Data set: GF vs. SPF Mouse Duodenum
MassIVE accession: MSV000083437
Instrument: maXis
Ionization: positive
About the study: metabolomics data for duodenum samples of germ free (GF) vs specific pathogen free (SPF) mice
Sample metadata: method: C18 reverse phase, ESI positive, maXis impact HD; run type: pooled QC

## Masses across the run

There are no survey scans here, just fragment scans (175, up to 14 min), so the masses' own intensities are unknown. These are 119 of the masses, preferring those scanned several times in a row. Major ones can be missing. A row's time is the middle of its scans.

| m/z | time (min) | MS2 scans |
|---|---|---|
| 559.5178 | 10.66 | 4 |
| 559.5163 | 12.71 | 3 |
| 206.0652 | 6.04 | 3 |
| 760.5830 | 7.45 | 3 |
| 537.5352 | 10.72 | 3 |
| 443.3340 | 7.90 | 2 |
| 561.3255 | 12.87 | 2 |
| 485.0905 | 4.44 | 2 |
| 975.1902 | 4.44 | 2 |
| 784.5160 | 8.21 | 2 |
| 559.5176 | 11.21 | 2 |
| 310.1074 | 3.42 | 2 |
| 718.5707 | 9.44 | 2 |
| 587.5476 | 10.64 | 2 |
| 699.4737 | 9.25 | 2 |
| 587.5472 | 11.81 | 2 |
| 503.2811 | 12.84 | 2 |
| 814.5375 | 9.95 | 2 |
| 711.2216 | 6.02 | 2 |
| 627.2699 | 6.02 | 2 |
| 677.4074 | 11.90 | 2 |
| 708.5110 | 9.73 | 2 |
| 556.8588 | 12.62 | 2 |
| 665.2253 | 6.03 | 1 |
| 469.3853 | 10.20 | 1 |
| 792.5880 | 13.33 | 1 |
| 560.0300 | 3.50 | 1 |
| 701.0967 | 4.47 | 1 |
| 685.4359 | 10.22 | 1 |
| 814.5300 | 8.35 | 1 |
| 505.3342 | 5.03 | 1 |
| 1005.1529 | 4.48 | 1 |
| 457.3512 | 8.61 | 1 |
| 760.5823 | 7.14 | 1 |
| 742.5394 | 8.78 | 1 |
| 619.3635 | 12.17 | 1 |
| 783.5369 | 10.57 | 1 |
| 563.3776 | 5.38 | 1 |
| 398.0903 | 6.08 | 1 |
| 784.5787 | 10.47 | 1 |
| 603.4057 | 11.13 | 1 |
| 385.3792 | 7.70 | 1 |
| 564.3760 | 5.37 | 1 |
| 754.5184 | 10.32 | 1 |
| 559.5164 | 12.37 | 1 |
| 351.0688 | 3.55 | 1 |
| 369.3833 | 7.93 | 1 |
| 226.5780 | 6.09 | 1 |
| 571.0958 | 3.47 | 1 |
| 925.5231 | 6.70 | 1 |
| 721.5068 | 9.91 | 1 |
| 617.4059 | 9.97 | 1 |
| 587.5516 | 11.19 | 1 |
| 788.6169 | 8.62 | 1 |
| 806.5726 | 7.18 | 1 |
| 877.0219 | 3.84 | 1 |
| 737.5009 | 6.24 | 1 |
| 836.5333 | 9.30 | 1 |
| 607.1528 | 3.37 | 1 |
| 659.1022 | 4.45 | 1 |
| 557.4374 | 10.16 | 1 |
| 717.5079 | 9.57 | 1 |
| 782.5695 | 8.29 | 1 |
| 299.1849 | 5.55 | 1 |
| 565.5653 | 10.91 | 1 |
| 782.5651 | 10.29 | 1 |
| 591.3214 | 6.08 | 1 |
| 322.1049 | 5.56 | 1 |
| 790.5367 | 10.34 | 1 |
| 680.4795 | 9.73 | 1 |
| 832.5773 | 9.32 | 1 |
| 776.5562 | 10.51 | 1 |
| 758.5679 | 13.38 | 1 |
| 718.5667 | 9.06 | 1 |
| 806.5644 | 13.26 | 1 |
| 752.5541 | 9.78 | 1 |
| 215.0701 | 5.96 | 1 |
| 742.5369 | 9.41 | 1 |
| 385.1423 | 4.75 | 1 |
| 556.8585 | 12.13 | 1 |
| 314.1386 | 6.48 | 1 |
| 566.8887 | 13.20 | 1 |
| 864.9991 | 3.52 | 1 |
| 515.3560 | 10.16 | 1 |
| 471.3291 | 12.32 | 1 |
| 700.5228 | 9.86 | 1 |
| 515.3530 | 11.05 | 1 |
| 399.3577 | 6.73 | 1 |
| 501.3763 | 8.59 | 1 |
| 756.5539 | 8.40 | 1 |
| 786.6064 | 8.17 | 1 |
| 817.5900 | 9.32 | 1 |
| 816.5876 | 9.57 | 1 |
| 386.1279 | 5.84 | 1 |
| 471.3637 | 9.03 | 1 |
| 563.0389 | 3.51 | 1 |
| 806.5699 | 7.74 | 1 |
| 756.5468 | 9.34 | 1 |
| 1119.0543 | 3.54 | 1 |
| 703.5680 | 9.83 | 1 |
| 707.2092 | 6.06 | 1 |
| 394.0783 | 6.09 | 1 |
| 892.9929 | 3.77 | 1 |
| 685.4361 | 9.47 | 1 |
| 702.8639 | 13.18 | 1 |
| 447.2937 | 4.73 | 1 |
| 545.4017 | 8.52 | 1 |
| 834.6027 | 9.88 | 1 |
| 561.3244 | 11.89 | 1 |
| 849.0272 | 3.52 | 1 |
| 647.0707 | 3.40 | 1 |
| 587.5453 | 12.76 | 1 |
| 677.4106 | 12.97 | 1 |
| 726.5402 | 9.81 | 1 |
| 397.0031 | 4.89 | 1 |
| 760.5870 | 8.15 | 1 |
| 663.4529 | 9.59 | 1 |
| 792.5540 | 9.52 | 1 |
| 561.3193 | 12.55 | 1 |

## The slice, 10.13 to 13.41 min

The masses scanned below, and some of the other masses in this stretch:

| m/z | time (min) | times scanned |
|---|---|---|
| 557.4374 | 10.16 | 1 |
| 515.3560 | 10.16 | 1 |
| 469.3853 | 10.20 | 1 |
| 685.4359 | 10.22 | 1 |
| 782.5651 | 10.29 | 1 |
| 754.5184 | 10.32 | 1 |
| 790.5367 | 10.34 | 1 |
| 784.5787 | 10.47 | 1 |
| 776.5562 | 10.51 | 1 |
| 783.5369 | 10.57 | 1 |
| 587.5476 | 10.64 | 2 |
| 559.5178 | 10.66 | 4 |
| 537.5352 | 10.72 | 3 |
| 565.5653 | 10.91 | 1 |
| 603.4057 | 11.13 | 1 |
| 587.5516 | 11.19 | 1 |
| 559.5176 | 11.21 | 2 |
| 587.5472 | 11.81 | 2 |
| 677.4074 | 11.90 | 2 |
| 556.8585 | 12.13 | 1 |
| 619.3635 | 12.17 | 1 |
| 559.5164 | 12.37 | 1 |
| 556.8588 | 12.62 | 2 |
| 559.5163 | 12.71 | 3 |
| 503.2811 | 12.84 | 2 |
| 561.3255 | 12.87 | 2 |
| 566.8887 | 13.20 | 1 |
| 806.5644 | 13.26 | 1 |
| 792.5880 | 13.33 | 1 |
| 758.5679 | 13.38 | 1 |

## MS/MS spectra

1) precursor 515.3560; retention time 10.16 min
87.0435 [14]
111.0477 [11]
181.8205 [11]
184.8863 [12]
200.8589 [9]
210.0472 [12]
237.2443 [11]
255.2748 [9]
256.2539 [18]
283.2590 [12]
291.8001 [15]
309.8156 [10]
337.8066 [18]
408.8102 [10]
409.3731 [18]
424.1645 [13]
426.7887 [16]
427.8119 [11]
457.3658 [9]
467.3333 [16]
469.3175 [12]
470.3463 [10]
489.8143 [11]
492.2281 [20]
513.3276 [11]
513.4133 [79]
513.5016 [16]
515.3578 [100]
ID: Fragments with one fitting formula: 87.0435 C4H7O2+. Formula: undetermined. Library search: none.

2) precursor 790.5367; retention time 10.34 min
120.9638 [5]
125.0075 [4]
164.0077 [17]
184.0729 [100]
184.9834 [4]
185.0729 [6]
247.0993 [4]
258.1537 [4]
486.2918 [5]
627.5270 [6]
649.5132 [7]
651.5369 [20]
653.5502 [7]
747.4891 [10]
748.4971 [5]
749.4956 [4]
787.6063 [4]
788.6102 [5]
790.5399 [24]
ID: Best ion formula, uncertain: C45H77NO8P+. Class: Glycerophospholipids.
Annotated peaks: 790.5399: C45H77NO8P+ (precursor) | 653.5502: C43H73O4+ | 651.5369: C43H71O4+ | 184.0729: C5H15NO4P+

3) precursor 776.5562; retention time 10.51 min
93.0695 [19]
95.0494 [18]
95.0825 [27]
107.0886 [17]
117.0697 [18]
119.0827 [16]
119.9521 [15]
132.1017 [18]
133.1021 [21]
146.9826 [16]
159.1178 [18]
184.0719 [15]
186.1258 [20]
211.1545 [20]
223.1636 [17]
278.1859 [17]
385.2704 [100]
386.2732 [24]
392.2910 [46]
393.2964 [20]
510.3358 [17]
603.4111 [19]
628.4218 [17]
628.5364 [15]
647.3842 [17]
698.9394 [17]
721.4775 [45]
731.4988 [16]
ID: Best ion formula, uncertain: C45H79NO7P+.

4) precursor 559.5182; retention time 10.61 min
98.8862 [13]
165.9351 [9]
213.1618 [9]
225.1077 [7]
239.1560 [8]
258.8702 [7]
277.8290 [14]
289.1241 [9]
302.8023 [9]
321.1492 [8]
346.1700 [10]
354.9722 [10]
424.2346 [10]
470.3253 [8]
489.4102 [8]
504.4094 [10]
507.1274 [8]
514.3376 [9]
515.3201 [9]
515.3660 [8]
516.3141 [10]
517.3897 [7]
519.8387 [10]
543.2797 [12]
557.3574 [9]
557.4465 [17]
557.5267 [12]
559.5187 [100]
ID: Best ion formula, uncertain: C34H68N2NaO2+. This ion alone may not settle the call.

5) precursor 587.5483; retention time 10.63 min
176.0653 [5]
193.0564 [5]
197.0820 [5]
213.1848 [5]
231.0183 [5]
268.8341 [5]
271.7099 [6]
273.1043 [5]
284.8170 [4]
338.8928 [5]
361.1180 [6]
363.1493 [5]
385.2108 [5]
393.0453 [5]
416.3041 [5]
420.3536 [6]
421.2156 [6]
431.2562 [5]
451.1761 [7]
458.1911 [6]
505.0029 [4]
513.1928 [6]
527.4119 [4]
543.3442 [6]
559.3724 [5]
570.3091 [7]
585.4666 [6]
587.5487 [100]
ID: Best ion formula, uncertain: C36H72N2NaO2+. This ion alone may not settle the call.

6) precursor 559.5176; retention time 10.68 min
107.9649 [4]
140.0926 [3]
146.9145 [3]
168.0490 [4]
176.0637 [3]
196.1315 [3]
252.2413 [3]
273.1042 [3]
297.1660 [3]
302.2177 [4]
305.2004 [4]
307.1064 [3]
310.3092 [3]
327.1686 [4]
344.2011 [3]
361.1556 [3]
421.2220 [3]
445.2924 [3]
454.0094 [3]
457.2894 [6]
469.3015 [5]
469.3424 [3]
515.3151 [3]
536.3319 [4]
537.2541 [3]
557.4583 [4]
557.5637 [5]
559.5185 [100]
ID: Best ion formula, uncertain: C34H68N2NaO2+. This ion alone may not settle the call.

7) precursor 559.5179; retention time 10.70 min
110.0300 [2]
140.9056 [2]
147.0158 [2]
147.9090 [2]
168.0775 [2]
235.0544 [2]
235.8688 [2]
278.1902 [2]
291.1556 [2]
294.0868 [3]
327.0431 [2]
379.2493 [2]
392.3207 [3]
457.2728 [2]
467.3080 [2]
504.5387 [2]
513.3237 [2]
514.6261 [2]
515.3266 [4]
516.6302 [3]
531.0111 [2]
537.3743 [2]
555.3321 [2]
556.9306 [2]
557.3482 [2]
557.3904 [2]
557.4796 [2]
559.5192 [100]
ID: Best ion formula, uncertain: C34H68N2NaO2+. This ion alone may not settle the call.

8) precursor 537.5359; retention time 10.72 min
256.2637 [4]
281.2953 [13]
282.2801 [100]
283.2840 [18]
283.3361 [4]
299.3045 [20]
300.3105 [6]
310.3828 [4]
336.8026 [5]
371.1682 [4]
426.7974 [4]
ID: Tentatively N-[2-(hexadecanoylamino)ethyl]hexadecanamide, CCCCCCCCCCCCCCCC(=O)NCCNC(=O)CCCCCCCCCCCCCCC or a related isomer (C34H68N2O2, [M+H]+). Class: Fatty Acyls.
Annotated peaks: 299.3045: C18H39N2O+ | 283.3361: C20H43+ | 282.2801: C18H36NO+ | 281.2953: C18H37N2+ | 256.2637: C16H34NO+

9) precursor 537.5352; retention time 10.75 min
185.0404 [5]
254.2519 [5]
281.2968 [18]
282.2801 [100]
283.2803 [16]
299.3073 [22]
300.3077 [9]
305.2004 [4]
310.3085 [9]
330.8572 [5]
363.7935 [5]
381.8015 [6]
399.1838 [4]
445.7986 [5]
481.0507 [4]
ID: C34H69N2O2+; most likely C34H68N2O2 as [M+H]+. No structure assigned. A better scan would help confirm this.
Structure candidates for C34H68N2O2 [M+H]+, most likely first: 0.15 N-[2-(hexadecanoylamino)ethyl]hexadecanamide, CCCCCCCCCCCCCCCC(=O)NCCNC(=O)CCCCCCCCCCCCCCC | 0.03 2-hexyl-N-[2-(2-hexyldecanoylamino)ethyl]decanamide, CCCCCCCCC(CCCCCC)C(=O)NCCNC(=O)C(CCCCCC)CCCCCCCC | 0.82 none of these
Annotated peaks: 282.2801: C18H36NO+

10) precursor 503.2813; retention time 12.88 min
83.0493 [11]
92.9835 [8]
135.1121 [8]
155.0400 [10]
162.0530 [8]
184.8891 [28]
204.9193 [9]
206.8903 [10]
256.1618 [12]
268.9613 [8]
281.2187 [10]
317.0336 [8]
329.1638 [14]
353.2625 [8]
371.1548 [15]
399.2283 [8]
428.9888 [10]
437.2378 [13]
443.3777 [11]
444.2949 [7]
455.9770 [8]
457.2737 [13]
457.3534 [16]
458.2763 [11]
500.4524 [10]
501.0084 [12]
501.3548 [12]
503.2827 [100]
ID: Fragments with one fitting formula: 135.1121 C5H15N2O2+, 83.0493 C5H7O+. Formula: undetermined. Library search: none.

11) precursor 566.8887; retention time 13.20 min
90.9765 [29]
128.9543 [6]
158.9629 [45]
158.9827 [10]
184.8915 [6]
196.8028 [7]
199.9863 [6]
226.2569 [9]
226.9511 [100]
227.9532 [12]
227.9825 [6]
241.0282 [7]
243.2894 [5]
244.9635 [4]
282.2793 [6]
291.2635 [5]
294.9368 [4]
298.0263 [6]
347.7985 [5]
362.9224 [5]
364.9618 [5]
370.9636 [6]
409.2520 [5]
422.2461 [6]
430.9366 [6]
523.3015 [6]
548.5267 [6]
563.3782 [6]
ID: Reads as salt cluster ion.

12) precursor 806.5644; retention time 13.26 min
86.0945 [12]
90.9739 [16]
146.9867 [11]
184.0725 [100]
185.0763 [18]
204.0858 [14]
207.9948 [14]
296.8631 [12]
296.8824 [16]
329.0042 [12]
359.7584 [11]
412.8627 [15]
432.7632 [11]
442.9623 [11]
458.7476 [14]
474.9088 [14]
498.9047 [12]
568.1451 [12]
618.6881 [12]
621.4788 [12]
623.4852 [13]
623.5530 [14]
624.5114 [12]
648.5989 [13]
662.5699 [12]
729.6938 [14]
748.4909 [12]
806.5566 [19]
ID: Best ion formula, uncertain: C46H81NO8P+. A better scan would help confirm this. Much of the strong signal is not assigned to this ion.

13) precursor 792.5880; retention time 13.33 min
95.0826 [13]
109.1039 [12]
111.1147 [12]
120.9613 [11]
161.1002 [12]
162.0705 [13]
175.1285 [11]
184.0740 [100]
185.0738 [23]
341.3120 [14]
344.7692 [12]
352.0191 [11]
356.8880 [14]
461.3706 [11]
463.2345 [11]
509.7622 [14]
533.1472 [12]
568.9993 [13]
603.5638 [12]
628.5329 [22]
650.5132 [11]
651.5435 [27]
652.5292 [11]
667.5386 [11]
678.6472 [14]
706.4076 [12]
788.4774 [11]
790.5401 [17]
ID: [M+H]+ of PC O-38:6, C46H82NO7P (rule-based lipid annotation).
Annotated peaks: 650.5132: C35H73NO7P+ | 184.0740: C5H15NO4P+

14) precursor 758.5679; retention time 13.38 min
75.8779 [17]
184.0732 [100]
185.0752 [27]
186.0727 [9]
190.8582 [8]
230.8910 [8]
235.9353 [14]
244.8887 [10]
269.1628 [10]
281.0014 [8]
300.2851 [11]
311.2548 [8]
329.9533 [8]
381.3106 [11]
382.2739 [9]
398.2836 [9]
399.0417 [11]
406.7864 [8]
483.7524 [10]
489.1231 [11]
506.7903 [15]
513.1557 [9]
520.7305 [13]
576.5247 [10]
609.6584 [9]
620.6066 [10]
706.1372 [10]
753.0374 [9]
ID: [M+H]+ of PC 34:2, C42H80NO8P (rule-based lipid annotation).
Annotated peaks: 382.2739: C25H36NO2+ | 184.0732: C5H15NO4P+

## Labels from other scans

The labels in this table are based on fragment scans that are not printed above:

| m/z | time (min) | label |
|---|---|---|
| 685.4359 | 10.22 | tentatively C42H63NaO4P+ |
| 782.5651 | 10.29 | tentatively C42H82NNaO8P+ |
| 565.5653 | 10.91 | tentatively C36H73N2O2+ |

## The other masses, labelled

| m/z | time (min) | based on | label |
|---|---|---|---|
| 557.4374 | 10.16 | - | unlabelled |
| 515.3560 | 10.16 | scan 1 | unlabelled |
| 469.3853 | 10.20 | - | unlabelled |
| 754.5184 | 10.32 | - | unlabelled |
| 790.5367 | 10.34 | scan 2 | tentatively C45H77NO8P+ |
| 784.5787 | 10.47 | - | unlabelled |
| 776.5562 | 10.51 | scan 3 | tentatively C45H79NO7P+ |
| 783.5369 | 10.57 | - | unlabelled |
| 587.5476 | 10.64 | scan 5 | tentatively C36H72N2NaO2+ |
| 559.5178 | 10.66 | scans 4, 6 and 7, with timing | probably [M+Na]+ of the molecule that gives 537.5352 (tentatively N-[2-(hexadecanoylamino)ethyl]hexadecanamide or an isomer), usually a lab contaminant |
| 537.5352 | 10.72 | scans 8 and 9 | tentatively N-[2-(hexadecanoylamino)ethyl]hexadecanamide or an isomer, C34H68N2O2 [M+H]+, usually a lab contaminant |
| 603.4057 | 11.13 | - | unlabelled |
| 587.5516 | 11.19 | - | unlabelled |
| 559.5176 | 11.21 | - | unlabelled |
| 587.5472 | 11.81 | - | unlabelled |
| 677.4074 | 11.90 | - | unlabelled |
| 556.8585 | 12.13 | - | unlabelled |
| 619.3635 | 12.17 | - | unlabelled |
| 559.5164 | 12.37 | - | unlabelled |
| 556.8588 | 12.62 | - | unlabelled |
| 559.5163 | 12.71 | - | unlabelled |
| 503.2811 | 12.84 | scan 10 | unlabelled |
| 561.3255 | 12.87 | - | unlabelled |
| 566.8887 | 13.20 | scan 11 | probably a salt cluster ion |
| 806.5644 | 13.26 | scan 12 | tentatively C46H81NO8P+ (the spectrum may be mixed) |
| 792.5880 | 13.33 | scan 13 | PC O-38:6, C46H82NO7P [M+H]+ |
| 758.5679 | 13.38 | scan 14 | PC 34:2, C42H80NO8P [M+H]+ |

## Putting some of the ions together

- At 10.72 min, 2 masses probably come from one molecule, tentatively N-[2-(hexadecanoylamino)ethyl]hexadecanamide or an isomer (C34H68N2O2), usually a lab contaminant: 537.5352 [M+H]+ and 559.5178 [M+Na]+.